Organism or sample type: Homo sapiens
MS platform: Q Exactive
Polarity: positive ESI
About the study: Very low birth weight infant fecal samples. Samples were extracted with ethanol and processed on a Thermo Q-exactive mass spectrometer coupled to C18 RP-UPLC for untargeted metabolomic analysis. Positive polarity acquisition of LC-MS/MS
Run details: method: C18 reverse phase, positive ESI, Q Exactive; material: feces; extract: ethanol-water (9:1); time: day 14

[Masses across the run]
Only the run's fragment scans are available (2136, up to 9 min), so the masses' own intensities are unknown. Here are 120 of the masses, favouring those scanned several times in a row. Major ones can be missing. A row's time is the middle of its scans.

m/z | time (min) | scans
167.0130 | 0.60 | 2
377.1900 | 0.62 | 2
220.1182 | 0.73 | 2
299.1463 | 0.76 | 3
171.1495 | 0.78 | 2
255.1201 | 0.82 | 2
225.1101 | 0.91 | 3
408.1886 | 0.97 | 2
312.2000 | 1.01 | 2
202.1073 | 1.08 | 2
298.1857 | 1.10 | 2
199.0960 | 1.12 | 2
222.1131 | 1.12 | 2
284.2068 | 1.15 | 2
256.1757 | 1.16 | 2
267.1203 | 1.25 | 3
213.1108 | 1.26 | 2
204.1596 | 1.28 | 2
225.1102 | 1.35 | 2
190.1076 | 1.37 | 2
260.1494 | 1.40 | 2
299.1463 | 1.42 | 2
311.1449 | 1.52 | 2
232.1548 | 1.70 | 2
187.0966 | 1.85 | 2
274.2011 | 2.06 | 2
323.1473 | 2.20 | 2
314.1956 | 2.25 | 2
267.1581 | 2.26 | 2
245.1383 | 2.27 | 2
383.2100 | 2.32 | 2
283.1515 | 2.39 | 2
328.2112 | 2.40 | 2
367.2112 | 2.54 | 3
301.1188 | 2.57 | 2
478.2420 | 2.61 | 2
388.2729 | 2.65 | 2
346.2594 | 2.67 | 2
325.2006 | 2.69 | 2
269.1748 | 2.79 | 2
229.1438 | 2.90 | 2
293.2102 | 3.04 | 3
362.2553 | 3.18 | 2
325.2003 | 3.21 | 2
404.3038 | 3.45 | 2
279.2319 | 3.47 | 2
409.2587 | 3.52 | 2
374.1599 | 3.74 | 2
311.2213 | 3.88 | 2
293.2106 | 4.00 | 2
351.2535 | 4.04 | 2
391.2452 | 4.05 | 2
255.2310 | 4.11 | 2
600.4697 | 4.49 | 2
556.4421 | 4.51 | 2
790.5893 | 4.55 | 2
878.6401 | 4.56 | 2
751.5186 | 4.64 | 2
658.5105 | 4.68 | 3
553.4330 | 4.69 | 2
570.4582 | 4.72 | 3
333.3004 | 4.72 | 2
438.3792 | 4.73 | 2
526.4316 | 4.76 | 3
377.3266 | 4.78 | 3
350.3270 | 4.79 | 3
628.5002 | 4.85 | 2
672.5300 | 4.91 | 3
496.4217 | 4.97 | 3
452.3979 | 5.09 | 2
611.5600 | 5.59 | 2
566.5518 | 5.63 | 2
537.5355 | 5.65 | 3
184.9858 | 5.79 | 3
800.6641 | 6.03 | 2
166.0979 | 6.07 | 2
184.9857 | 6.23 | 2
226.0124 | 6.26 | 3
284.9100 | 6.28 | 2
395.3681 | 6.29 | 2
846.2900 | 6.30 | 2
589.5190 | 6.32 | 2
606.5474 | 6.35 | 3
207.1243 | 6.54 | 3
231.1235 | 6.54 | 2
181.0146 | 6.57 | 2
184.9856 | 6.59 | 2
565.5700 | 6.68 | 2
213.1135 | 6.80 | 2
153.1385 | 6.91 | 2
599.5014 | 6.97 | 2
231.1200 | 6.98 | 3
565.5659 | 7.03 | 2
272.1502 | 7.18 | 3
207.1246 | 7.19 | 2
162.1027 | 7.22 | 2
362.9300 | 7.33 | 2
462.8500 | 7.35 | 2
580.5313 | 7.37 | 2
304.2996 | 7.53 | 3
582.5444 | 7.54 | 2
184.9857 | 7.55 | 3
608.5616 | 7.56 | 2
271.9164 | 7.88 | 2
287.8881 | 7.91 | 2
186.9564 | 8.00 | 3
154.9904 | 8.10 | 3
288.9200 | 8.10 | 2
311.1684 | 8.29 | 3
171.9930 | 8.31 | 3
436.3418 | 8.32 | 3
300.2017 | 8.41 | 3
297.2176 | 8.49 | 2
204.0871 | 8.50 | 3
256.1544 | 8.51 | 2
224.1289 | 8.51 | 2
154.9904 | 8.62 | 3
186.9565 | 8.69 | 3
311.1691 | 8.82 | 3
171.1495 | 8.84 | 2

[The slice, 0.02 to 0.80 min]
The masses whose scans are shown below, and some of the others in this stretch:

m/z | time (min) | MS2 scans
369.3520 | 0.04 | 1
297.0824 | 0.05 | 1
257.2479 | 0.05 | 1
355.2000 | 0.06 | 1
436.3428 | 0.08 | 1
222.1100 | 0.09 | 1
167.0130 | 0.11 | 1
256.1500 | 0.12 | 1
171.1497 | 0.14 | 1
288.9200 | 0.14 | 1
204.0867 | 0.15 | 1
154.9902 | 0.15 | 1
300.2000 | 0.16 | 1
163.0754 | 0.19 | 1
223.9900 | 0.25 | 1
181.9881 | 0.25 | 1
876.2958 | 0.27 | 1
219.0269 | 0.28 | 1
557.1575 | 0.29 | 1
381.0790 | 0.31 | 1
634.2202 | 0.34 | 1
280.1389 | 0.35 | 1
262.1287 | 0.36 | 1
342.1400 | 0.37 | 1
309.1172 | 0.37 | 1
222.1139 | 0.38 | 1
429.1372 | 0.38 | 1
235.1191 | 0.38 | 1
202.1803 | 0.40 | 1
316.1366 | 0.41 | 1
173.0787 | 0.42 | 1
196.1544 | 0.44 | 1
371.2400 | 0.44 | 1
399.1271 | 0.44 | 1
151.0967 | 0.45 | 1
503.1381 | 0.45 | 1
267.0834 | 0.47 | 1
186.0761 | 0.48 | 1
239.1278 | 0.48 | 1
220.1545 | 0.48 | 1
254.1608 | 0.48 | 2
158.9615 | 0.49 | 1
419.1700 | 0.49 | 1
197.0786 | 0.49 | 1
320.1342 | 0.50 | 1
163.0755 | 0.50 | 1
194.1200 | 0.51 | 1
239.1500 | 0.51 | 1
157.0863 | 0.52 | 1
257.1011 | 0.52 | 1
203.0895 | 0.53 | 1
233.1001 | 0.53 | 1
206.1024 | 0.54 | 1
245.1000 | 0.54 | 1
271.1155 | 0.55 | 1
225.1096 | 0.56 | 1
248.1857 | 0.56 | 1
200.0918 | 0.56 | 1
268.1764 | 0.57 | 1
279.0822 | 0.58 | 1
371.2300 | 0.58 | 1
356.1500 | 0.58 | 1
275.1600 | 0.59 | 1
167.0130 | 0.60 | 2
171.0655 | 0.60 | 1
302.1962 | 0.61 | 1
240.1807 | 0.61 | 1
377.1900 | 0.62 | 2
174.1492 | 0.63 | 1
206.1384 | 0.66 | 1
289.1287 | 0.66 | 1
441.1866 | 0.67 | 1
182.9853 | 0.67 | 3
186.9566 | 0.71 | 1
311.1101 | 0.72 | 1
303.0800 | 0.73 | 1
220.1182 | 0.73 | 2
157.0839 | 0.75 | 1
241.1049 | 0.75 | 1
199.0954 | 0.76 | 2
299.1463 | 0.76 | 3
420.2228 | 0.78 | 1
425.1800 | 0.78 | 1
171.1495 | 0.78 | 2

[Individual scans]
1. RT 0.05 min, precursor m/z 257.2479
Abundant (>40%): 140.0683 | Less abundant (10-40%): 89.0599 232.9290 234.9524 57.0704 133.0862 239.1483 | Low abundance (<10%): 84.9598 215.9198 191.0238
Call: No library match. No formula scored well. Low-mass fragments fit 89.0599 C4H9O2+, 57.0704 C4H9+.

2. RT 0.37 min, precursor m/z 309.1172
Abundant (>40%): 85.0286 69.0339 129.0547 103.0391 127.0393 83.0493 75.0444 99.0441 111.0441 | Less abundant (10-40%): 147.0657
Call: Ion formula C12H21O9+; adduct and structure open. (p = 0.98).
Peaks:
- 69.0339: C4H5O+
- 75.0444: C3H7O2+
- 83.0493: C5H7O+
- 85.0286: C4H5O2+
- 99.0441: C5H7O2+
- 103.0391: C4H7O3+
- 111.0441: C6H7O2+
- 127.0393: C6H7O3+
- 129.0547: C6H9O3+
- 147.0657: C6H11O4+

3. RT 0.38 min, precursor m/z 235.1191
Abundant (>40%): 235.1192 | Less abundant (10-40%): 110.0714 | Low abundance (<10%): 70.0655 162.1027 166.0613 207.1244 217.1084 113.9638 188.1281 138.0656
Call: Formula C11H14N4O2, ion [M+H]+. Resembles Cyclo(his-pro) (O=C1NC(Cc2cnc[nH]2)C(=O)N2CCCC12) but not peak for peak; possibly an isomer. Belongs to Organic acids and derivatives / Carboxylic acids and derivatives.
Peaks:
- 70.0655: C4H8N+
- 110.0714: C5H8N3+
- 138.0656: C6H8N3O+ loss of C5H7NO
- 162.1027: C9H12N3+ loss of C2H3NO2
- 166.0613: C7H8N3O2+ loss of C4H7N
- 207.1244: C10H15N4O+ loss of CO
- 217.1084: C11H13N4O+ loss of H2O
- 235.1192: precursor

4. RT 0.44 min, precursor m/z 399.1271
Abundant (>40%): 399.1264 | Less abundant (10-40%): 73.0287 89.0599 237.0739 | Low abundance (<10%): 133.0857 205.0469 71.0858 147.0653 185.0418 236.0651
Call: Ion formula probably C16H24NaO10+. (p = 0.51).
Peaks:
- 71.0858: C5H11+
- 73.0287: C3H5O2+
- 89.0599: C4H9O2+
- 133.0857: C6H13O3+
- 147.0653: C6H11O4+
- 185.0418: C6H10NaO5+
- 205.0469: C9H10NaO4+
- 236.0651: C10H13NaO5+•
- 237.0739: C10H14NaO5+
- 399.1264: precursor

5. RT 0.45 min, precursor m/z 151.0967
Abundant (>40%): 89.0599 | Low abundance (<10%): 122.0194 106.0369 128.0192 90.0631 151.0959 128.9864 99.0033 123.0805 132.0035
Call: C6H15O4+; most likely C6H14O4 as [M+H]+. No structure assigned. This scan alone may not settle the call. (p = 0.84).
Peaks:
- 89.0599: C4H9O2+ loss of C2H6O2
- 151.0959: precursor
Chance of each structure for C6H14O4 [M+H]+:
- 42% Triethylene glycol, OCCOCCOCCO
- 3% 1-[2-(2-hydroxyethoxy)ethoxy]ethanol, CC(O)OCCOCCO
- 55% something else

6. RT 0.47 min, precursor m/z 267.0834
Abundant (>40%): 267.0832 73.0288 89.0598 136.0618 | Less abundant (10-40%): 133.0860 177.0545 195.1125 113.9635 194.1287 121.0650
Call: Ion formula probably C11H16NaO6+. This scan alone may not settle the call. (p = 0.74).
Peaks:
- 73.0288: C3H5O2+
- 89.0598: C4H9O2+
- 121.0650: C8H9O+
- 133.0860: C6H13O3+
- 177.0545: C10H9O3+
- 267.0832: precursor

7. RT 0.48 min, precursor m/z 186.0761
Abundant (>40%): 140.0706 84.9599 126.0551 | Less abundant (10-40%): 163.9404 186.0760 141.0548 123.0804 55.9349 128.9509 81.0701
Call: C8H12NO4+; most likely C8H11NO4 as [M+H]+. No structure assigned. (p = 0.84).
Peaks:
- 81.0701: C6H9+
- 126.0551: C6H8NO2+ loss of C2H4O2
- 140.0706: C7H10NO2+ loss of CH2O2
- 141.0548: C7H9O3+ loss of CH3NO
- 186.0760: precursor
Chance of each structure for C8H11NO4 [M+H]+:
- 12% Eglumegad, NC1(C(=O)O)CCC2C(C(=O)O)C21
- 5% 3-(2,6-dioxopiperidin-3-yl)propanoic acid, O=C(O)CCC1CCC(=O)NC1=O
- 83% something else

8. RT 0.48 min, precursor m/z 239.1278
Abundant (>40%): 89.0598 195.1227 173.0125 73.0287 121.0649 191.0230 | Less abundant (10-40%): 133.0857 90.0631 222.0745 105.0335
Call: C13H19O4+; most likely C13H18O4 as [M+H]+. No structure assigned. Much of the strong signal is not assigned to this ion.

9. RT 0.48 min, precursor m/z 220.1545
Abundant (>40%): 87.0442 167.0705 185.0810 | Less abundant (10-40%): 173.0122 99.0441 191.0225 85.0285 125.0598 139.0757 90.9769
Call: C10H22NO4+; most likely C10H18O4 as [M+NH4]+. No structure assigned. (p = 0.73).
Peaks:
- 85.0285: C4H5O2+
- 87.0442: C4H7O2+
- 99.0441: C5H7O2+
- 125.0598: C7H9O2+
- 139.0757: C8H11O2+

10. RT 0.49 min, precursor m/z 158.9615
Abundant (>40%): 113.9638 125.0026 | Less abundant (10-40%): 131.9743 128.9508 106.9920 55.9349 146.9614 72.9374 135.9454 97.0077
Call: Likely salt cluster ion. (p = 0.80)

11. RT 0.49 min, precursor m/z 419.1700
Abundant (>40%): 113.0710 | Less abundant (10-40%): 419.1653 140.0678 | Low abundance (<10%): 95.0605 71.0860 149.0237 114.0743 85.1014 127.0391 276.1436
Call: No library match. No formula scored well. Low-mass fragments fit 113.0710 C5H9N2O+, 95.0605 C5H7N2+, 71.0860 C5H11+.

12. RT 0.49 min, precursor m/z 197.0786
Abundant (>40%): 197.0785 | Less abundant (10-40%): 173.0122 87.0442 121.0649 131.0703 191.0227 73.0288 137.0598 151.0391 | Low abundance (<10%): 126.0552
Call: Ion formula probably C8H14NaO4+. This scan alone may not settle the call.

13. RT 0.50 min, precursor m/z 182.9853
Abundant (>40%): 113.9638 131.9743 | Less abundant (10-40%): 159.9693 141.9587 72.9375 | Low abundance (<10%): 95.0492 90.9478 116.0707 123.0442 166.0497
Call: Likely inorganic or metal-containing ion. (p = 0.80)

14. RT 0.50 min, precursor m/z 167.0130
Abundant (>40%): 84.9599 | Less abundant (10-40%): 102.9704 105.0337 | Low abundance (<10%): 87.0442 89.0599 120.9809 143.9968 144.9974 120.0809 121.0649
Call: Likely inorganic or metal-containing ion. (p = 0.80)

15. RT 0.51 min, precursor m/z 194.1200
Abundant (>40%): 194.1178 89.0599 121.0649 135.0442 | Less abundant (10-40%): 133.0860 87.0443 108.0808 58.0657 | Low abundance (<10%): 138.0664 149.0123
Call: C11H16NO2+; most likely C11H15NO2 as [M+H]+. No structure assigned. (p = 0.82).
Peaks:
- 58.0657: C3H8N+
- 87.0443: C4H7O2+
- 108.0808: C7H10N+ loss of C4H6O2
- 121.0649: C8H9O+ loss of C3H7NO
- 135.0442: C8H7O2+ loss of C3H9N
- 194.1178: precursor

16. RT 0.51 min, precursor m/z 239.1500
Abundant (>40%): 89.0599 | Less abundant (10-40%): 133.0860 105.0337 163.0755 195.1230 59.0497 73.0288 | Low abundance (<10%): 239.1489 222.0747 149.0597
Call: [M+H]+ of C10H22O6; probably pentaethylene glycol, OCCOCCOCCOCCOCCO or a near isomer. (p = 0.73). Likely class: Organooxygen compounds.
Peaks:
- 59.0497: C3H7O+
- 73.0288: C3H5O2+
- 89.0599: C4H9O2+
- 105.0337: C7H5O+
- 133.0860: C6H13O3+
- 195.1230: C8H19O5+ loss of C2H4O
- 239.1489: precursor
Chance of each structure for C10H22O6 [M+H]+:
- 45% pentaethylene glycol, OCCOCCOCCOCCOCCO
- 55% something else

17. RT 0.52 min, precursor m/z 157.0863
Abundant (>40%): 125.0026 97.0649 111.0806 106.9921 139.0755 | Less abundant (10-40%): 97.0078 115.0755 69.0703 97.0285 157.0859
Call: C8H13O3+; most likely C8H12O3 as [M+H]+. No structure assigned. (p = 0.76).
Peaks:
- 69.0703: C5H9+ loss of C3H4O3
- 97.0285: C5H5O2+ loss of C3H8O
- 97.0649: C6H9O+ loss of C2H4O2
- 111.0806: C7H11O+ loss of CH2O2
- 115.0755: C6H11O2+ loss of C2H2O
- 139.0755: C8H11O2+ loss of H2O
- 157.0859: precursor
Chance of each structure for C8H12O3 [M+H]+:
- 7% 6-(2-oxopropyl)oxan-2-one, CC(=O)CC1CCCC(=O)O1
- 5% 5-butanoyloxolan-2-one, CCCC(=O)C1CCC(=O)O1
- 3% 3-(3-oxobutyl)oxolan-2-one, CC(=O)CCC1CCOC1=O
- 85% something else

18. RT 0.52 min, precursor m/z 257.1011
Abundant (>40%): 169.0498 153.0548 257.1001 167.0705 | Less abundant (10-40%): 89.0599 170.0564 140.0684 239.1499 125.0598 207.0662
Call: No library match. Formula candidates: C12H17O6+, score 0.88. If right, neutral C12H16O6, [M+H]+. Assuming C12H17O6+: fragment formulas: 207.0662 C11H11O4+, 169.0498 C8H9O4+, 167.0705 C9H11O3+, 153.0548 C8H9O3+, 125.0598 C7H9O2+, 89.0599 C4H9O2+. Precursor loses C5H8O4 to 125.0598.

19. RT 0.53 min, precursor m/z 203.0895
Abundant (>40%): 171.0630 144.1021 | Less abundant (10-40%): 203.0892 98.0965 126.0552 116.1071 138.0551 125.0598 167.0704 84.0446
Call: Ion formula C7H16NaO5+; adduct and structure open. This scan alone may not settle the call. Much of the strong signal is not assigned to this ion.

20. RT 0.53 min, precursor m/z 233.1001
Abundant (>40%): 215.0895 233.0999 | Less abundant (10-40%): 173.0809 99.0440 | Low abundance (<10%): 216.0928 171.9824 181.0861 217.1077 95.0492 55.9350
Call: Ion formula probably C8H18NaO6+. (p = 0.56).
Peaks:
- 95.0492: C6H7O+
- 99.0440: C5H7O2+
- 173.0809: C8H13O4+
- 215.0895: C8H16NaO5+ loss of H2O
- 233.0999: precursor

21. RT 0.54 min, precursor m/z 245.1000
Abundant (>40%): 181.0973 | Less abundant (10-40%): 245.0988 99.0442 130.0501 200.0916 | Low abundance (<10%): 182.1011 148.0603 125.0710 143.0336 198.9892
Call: Ion formula probably C9H18NaO6+. This scan alone may not settle the call. Much of the strong signal is not assigned to this ion.

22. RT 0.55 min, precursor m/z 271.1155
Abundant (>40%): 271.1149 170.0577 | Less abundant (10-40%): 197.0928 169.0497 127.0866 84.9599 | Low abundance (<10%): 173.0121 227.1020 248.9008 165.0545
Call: Ion formula probably C11H20NaO6+. This scan alone may not settle the call.

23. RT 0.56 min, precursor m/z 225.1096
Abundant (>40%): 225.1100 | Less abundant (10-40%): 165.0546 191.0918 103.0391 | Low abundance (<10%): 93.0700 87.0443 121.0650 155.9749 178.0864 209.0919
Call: Comes out with scan 9, and the two masses fit one molecule, C10H18O4, as [M+NH4]+ there and [M+Na]+ here. Without that clue: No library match. No formula scored well. Low-mass fragments fit 103.0391 C4H7O3+, 87.0443 C4H7O2+.

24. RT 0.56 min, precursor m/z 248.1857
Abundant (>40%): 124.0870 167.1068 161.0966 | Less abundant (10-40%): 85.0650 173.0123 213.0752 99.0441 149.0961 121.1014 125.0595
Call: C12H26NO4+; most likely C12H22O4 as [M+NH4]+. No structure assigned. This scan alone may not settle the call. (p = 0.86).
Peaks:
- 85.0650: C5H9O+
- 99.0441: C5H7O2+
- 121.1014: C9H13+
- 125.0595: C7H9O2+
- 149.0961: C10H13O+
- 167.1068: C10H15O2+

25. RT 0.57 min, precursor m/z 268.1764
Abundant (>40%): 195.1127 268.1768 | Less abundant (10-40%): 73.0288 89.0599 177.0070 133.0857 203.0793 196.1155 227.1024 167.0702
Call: Ion formula probably C11H26NO6+. This scan alone may not settle the call.

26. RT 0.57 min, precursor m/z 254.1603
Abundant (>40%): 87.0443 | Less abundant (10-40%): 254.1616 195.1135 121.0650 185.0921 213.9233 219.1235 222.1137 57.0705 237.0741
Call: Ion formula probably C10H24NO6+. This scan alone may not settle the call. (p = 0.85).
Peaks:
- 57.0705: C4H9+
- 87.0443: C4H7O2+
- 121.0650: C8H9O+
- 219.1235: C10H19O5+ loss of H2O + NH3
- 254.1616: precursor

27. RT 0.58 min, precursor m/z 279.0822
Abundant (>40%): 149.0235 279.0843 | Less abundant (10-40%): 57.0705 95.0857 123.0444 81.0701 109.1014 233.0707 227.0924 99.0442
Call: Ion formula probably C12H16NaO6+. This scan alone may not settle the call. (p = 0.71).
Peaks:
- 57.0705: C4H9+
- 81.0701: C6H9+
- 95.0857: C7H11+
- 99.0442: C5H7O2+
- 109.1014: C8H13+
- 123.0444: C7H7O2+
- 149.0235: C8H5O3+
- 227.0924: C11H15O5+ loss of CHNaO
- 279.0843: precursor
Chance of each structure for C12H16O6 [M+Na]+:
- 13% phenylglucoside, OCC1OC(Oc2ccccc2)C(O)C(O)C1O
- 87% something else

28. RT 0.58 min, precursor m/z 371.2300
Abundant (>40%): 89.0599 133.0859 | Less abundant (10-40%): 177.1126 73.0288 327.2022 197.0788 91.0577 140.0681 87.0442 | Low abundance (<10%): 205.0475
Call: [M+H]+ of C16H34O9; best candidate, uncertain: Octaethylene glycol, OCCOCCOCCOCCOCCOCCOCCOCCO. (p = 0.63).
Peaks:
- 73.0288: C3H5O2+
- 87.0442: C4H7O2+
- 89.0599: C4H9O2+
- 133.0859: C6H13O3+
- 177.1126: C8H17O4+
- 327.2022: C14H31O8+ loss of C2H4O
Chance of each structure for C16H34O9 [M+H]+:
- 63% Octaethylene glycol, OCCOCCOCCOCCOCCOCCOCCOCCO
- 37% something else

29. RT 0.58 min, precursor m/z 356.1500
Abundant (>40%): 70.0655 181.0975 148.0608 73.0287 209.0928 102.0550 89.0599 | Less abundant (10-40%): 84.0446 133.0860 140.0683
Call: Ion formula C20H22NO5+; adduct and structure open. Another ion of the same compound would help confirm this. (p = 0.92).
Peaks:
- 70.0655: C4H8N+
- 73.0287: C3H5O2+
- 84.0446: C4H6NO+
- 102.0550: C4H8NO2+
- 148.0608: C5H10NO4+

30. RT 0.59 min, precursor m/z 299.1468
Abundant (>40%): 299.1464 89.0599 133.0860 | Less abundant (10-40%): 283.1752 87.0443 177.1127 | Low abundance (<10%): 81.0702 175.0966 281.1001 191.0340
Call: Ion formula probably C13H24NaO6+. This scan alone may not settle the call. (p = 0.75).
Peaks:
- 81.0702: C6H9+
- 87.0443: C4H7O2+
- 89.0599: C4H9O2+
- 133.0860: C6H13O3+
- 177.1127: C8H17O4+
- 299.1464: precursor

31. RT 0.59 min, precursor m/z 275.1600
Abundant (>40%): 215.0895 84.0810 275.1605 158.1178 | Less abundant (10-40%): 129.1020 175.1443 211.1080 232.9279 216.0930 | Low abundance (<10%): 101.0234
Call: C12H23N2O5+; most likely C12H22N2O5 as [M+H]+. No structure assigned. (p = 0.84). Likely class: Carboxylic acids and derivatives.
Peaks:
- 84.0810: C5H10N+
- 101.0234: C4H5O3+
- 129.1020: C6H13N2O+
- 158.1178: C8H16NO2+
- 175.1443: C8H19N2O2+
- 211.1080: C10H15N2O3+
- 275.1605: precursor

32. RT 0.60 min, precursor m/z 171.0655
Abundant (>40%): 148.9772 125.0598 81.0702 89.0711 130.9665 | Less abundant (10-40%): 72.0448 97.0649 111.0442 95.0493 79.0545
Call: C8H11O4+; most likely C8H10O4 as [M+H]+. No structure assigned. (p = 0.87).
Peaks:
- 79.0545: C6H7+ loss of C2H4O4
- 81.0702: C6H9+ loss of C2H2O4
- 95.0493: C6H7O+ loss of C2H4O3
- 97.0649: C6H9O+ loss of C2H2O3
- 111.0442: C6H7O2+ loss of C2H4O2
- 125.0598: C7H9O2+ loss of CH2O2

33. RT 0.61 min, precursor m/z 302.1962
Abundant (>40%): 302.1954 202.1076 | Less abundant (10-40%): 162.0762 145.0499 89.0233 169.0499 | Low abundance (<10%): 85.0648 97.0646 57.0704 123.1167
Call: [M+H]+ of C15H27NO5; best candidate, uncertain: CC1(C)CC(OC(=O)CCC(=O)O)CC(C)(C)N1CCO. This scan alone may not settle the call. (p = 0.66).
Peaks:
- 57.0704: C4H9+
- 85.0648: C5H9O+
- 89.0233: C3H5O3+
- 97.0646: C6H9O+
- 123.1167: C9H15+
- 145.0499: C6H9O4+
- 162.0762: C6H12NO4+
- 202.1076: C9H16NO4+
- 302.1954: precursor
Chance of each structure for C15H27NO5 [M+H]+:
- 66% CC1(C)CC(OC(=O)CCC(=O)O)CC(C)(C)N1CCO
- 34% something else

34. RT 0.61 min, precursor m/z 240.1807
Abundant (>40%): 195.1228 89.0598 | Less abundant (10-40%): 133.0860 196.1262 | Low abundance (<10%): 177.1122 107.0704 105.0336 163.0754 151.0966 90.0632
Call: [M+NH4]+ of C10H22O5, probably 3,6,9,12-Tetraoxatetradecan-1-ol, CCOCCOCCOCCOCCO. (p = 0.73).
Peaks:
- 89.0598: C4H9O2+
- 107.0704: C4H11O3+ (*OCCOCCO)
- 151.0966: C6H15O4+ (*OCCOCCOCCO)
- 177.1122: C8H17O4+
- 195.1228: C8H19O5+ loss of C2H7N
Chance of each structure for C10H22O5 [M+NH4]+:
- 73% 3,6,9,12-Tetraoxatetradecan-1-ol, CCOCCOCCOCCOCCO
- 27% something else

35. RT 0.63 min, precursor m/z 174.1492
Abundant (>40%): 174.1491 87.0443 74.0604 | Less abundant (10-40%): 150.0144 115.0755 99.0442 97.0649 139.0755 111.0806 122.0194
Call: [M+H]+ of C9H19NO2; best candidate, uncertain: CC1(C)CC(O)CC(C)(C)N1O. (p = 0.54).
Peaks:
- 74.0604: C3H8NO+
- 87.0443: C4H7O2+ loss of C5H13N
- 97.0649: C6H9O+
- 111.0806: C7H11O+
- 115.0755: C6H11O2+ loss of C3H9N
- 174.1491: precursor
Chance of each structure for C9H19NO2 [M+H]+:
- 54% CC1(C)CC(O)CC(C)(C)N1O
- 3% 3,3,7,7-tetramethyloxazepan-5-ol, CC1(C)CC(O)CC(C)(C)ON1
- 43% something else

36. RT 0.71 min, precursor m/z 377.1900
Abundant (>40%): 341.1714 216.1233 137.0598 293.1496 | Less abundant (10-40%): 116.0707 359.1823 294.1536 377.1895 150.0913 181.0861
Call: C16H29N2O8+; most likely C16H28N2O8 as [M+H]+. No structure assigned. (p = 0.95).
Peaks:
- 116.0707: C5H10NO2+
- 137.0598: C8H9O2+
- 150.0913: C9H12NO+
- 181.0861: C10H13O3+
- 216.1233: C10H18NO4+
- 293.1496: C15H21N2O4+
- 341.1714: C16H25N2O6+ loss of 2 H2O
- 359.1823: C16H27N2O7+ loss of H2O
- 377.1895: precursor

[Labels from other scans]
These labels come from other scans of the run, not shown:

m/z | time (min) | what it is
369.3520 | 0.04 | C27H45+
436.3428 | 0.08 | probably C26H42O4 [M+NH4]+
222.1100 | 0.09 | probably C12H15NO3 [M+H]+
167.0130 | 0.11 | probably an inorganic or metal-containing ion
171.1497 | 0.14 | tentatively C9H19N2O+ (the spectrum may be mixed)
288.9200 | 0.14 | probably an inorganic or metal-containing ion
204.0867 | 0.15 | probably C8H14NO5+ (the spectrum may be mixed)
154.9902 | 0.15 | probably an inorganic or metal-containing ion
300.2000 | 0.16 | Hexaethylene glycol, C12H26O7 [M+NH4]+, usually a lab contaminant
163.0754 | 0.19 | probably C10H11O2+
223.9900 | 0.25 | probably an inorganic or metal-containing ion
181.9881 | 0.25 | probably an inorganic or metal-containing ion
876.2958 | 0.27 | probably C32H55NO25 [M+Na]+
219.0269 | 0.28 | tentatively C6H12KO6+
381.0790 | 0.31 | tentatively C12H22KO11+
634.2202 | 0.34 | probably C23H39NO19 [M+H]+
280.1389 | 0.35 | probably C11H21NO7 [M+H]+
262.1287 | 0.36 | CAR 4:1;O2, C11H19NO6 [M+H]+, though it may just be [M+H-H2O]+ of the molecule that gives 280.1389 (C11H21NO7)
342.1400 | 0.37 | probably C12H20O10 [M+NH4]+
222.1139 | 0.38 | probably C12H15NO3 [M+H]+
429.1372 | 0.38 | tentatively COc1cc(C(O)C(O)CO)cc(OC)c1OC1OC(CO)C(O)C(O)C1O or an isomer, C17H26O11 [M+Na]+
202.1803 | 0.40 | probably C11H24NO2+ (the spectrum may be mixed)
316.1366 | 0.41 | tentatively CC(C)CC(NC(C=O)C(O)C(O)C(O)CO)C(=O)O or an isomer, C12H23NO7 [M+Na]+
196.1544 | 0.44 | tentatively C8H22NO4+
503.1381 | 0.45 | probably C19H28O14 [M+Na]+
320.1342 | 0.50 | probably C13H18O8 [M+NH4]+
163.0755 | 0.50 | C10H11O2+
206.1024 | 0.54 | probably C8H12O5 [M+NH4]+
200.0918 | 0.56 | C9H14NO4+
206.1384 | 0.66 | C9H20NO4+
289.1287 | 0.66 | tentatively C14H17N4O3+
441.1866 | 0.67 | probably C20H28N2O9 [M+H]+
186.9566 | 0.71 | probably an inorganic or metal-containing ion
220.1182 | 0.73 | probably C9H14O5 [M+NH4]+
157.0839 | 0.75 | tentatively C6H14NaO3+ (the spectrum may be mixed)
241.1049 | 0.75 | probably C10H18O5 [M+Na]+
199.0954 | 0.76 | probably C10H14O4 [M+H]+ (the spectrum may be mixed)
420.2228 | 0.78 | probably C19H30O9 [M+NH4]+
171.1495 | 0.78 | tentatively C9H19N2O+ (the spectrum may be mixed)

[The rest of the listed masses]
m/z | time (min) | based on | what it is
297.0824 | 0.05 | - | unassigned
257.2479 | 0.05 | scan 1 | unassigned
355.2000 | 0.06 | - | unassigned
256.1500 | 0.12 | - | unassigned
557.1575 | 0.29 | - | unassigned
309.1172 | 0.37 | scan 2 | C12H21O9+
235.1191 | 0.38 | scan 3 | tentatively Cyclo(his-pro) or an isomer, C11H14N4O2 [M+H]+
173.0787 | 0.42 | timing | probably [M+Na]+ of the molecule that gives 151.0967 (C6H14O4)
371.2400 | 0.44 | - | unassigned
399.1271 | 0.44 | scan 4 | tentatively C16H24NaO10+
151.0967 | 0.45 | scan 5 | probably C6H14O4 [M+H]+
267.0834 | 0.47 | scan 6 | tentatively C11H16NaO6+
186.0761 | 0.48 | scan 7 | probably C8H11NO4 [M+H]+
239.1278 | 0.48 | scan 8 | probably C13H18O4 [M+H]+ (the spectrum may be mixed)
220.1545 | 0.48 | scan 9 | probably C10H18O4 [M+NH4]+
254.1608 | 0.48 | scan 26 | tentatively C10H24NO6+
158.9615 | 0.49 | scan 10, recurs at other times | probably a salt cluster ion (perhaps background, or a peak's tail)
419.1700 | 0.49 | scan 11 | unassigned
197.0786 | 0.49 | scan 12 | tentatively C8H14NaO4+
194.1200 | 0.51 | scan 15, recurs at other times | probably C11H15NO2 [M+H]+ (perhaps background, or a peak's tail)
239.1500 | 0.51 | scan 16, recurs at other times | likely pentaethylene glycol or an isomer, C10H22O6 [M+H]+, usually a lab contaminant (perhaps background, or a peak's tail)
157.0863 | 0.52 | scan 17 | probably C8H12O3 [M+H]+
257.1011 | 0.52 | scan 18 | unassigned
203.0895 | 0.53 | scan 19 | probably C7H16NaO5+ (the spectrum may be mixed)
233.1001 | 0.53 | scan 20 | tentatively C8H18NaO6+
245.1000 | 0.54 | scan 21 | tentatively C9H18NaO6+ (the spectrum may be mixed)
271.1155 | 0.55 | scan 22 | tentatively C11H20NaO6+
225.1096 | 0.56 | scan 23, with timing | probably [M+Na]+ of the molecule that gives 220.1545 (C10H18O4)
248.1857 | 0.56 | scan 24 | probably C12H22O4 [M+NH4]+
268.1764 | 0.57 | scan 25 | tentatively C11H26NO6+
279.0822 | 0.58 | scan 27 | tentatively C12H16NaO6+
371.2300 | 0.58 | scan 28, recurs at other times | tentatively Octaethylene glycol, C16H34O9 [M+H]+, usually a lab contaminant (perhaps background, or a peak's tail)
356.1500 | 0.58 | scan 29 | probably C20H22NO5+
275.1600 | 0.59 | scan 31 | probably C12H22N2O5 [M+H]+
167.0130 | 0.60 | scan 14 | probably an inorganic or metal-containing ion
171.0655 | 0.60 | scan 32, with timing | probably [M+H-H2O]+ of the molecule that gives 206.1024 (C8H12O5)
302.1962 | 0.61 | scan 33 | tentatively CC1(C)CC(OC(=O)CCC(=O)O)CC(C)(C)N1CCO, C15H27NO5 [M+H]+, usually a lab contaminant
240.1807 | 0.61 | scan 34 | likely 3,6,9,12-Tetraoxatetradecan-1-ol, C10H22O5 [M+NH4]+, usually a lab contaminant
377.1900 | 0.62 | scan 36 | probably C16H28N2O8 [M+H]+
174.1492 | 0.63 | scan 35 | tentatively CC1(C)CC(O)CC(C)(C)N1O, C9H19NO2 [M+H]+
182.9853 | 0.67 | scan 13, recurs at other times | probably an inorganic or metal-containing ion (perhaps background, or a peak's tail)
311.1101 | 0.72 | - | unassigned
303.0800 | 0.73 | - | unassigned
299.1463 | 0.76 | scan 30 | tentatively C13H24NaO6+
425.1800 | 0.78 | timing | probably [M+Na]+ of the molecule that gives 420.2228 (C19H30O9)

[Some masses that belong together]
- At 0.45 min, 2 masses probably come from one molecule, C6H14O4: 151.0967 [M+H]+ and 173.0787 [M+Na]+.
- At 0.48 min, 2 masses probably come from one molecule, C10H18O4: 220.1545 [M+NH4]+ and 225.1096 [M+Na]+.
- At 0.54 min, 2 masses probably come from one molecule, C8H12O5: 206.1024 [M+NH4]+ and 171.0655 [M+H-H2O]+.
- At 0.78 min, 2 masses probably come from one molecule, C19H30O9: 420.2228 [M+NH4]+ and 425.1800 [M+Na]+.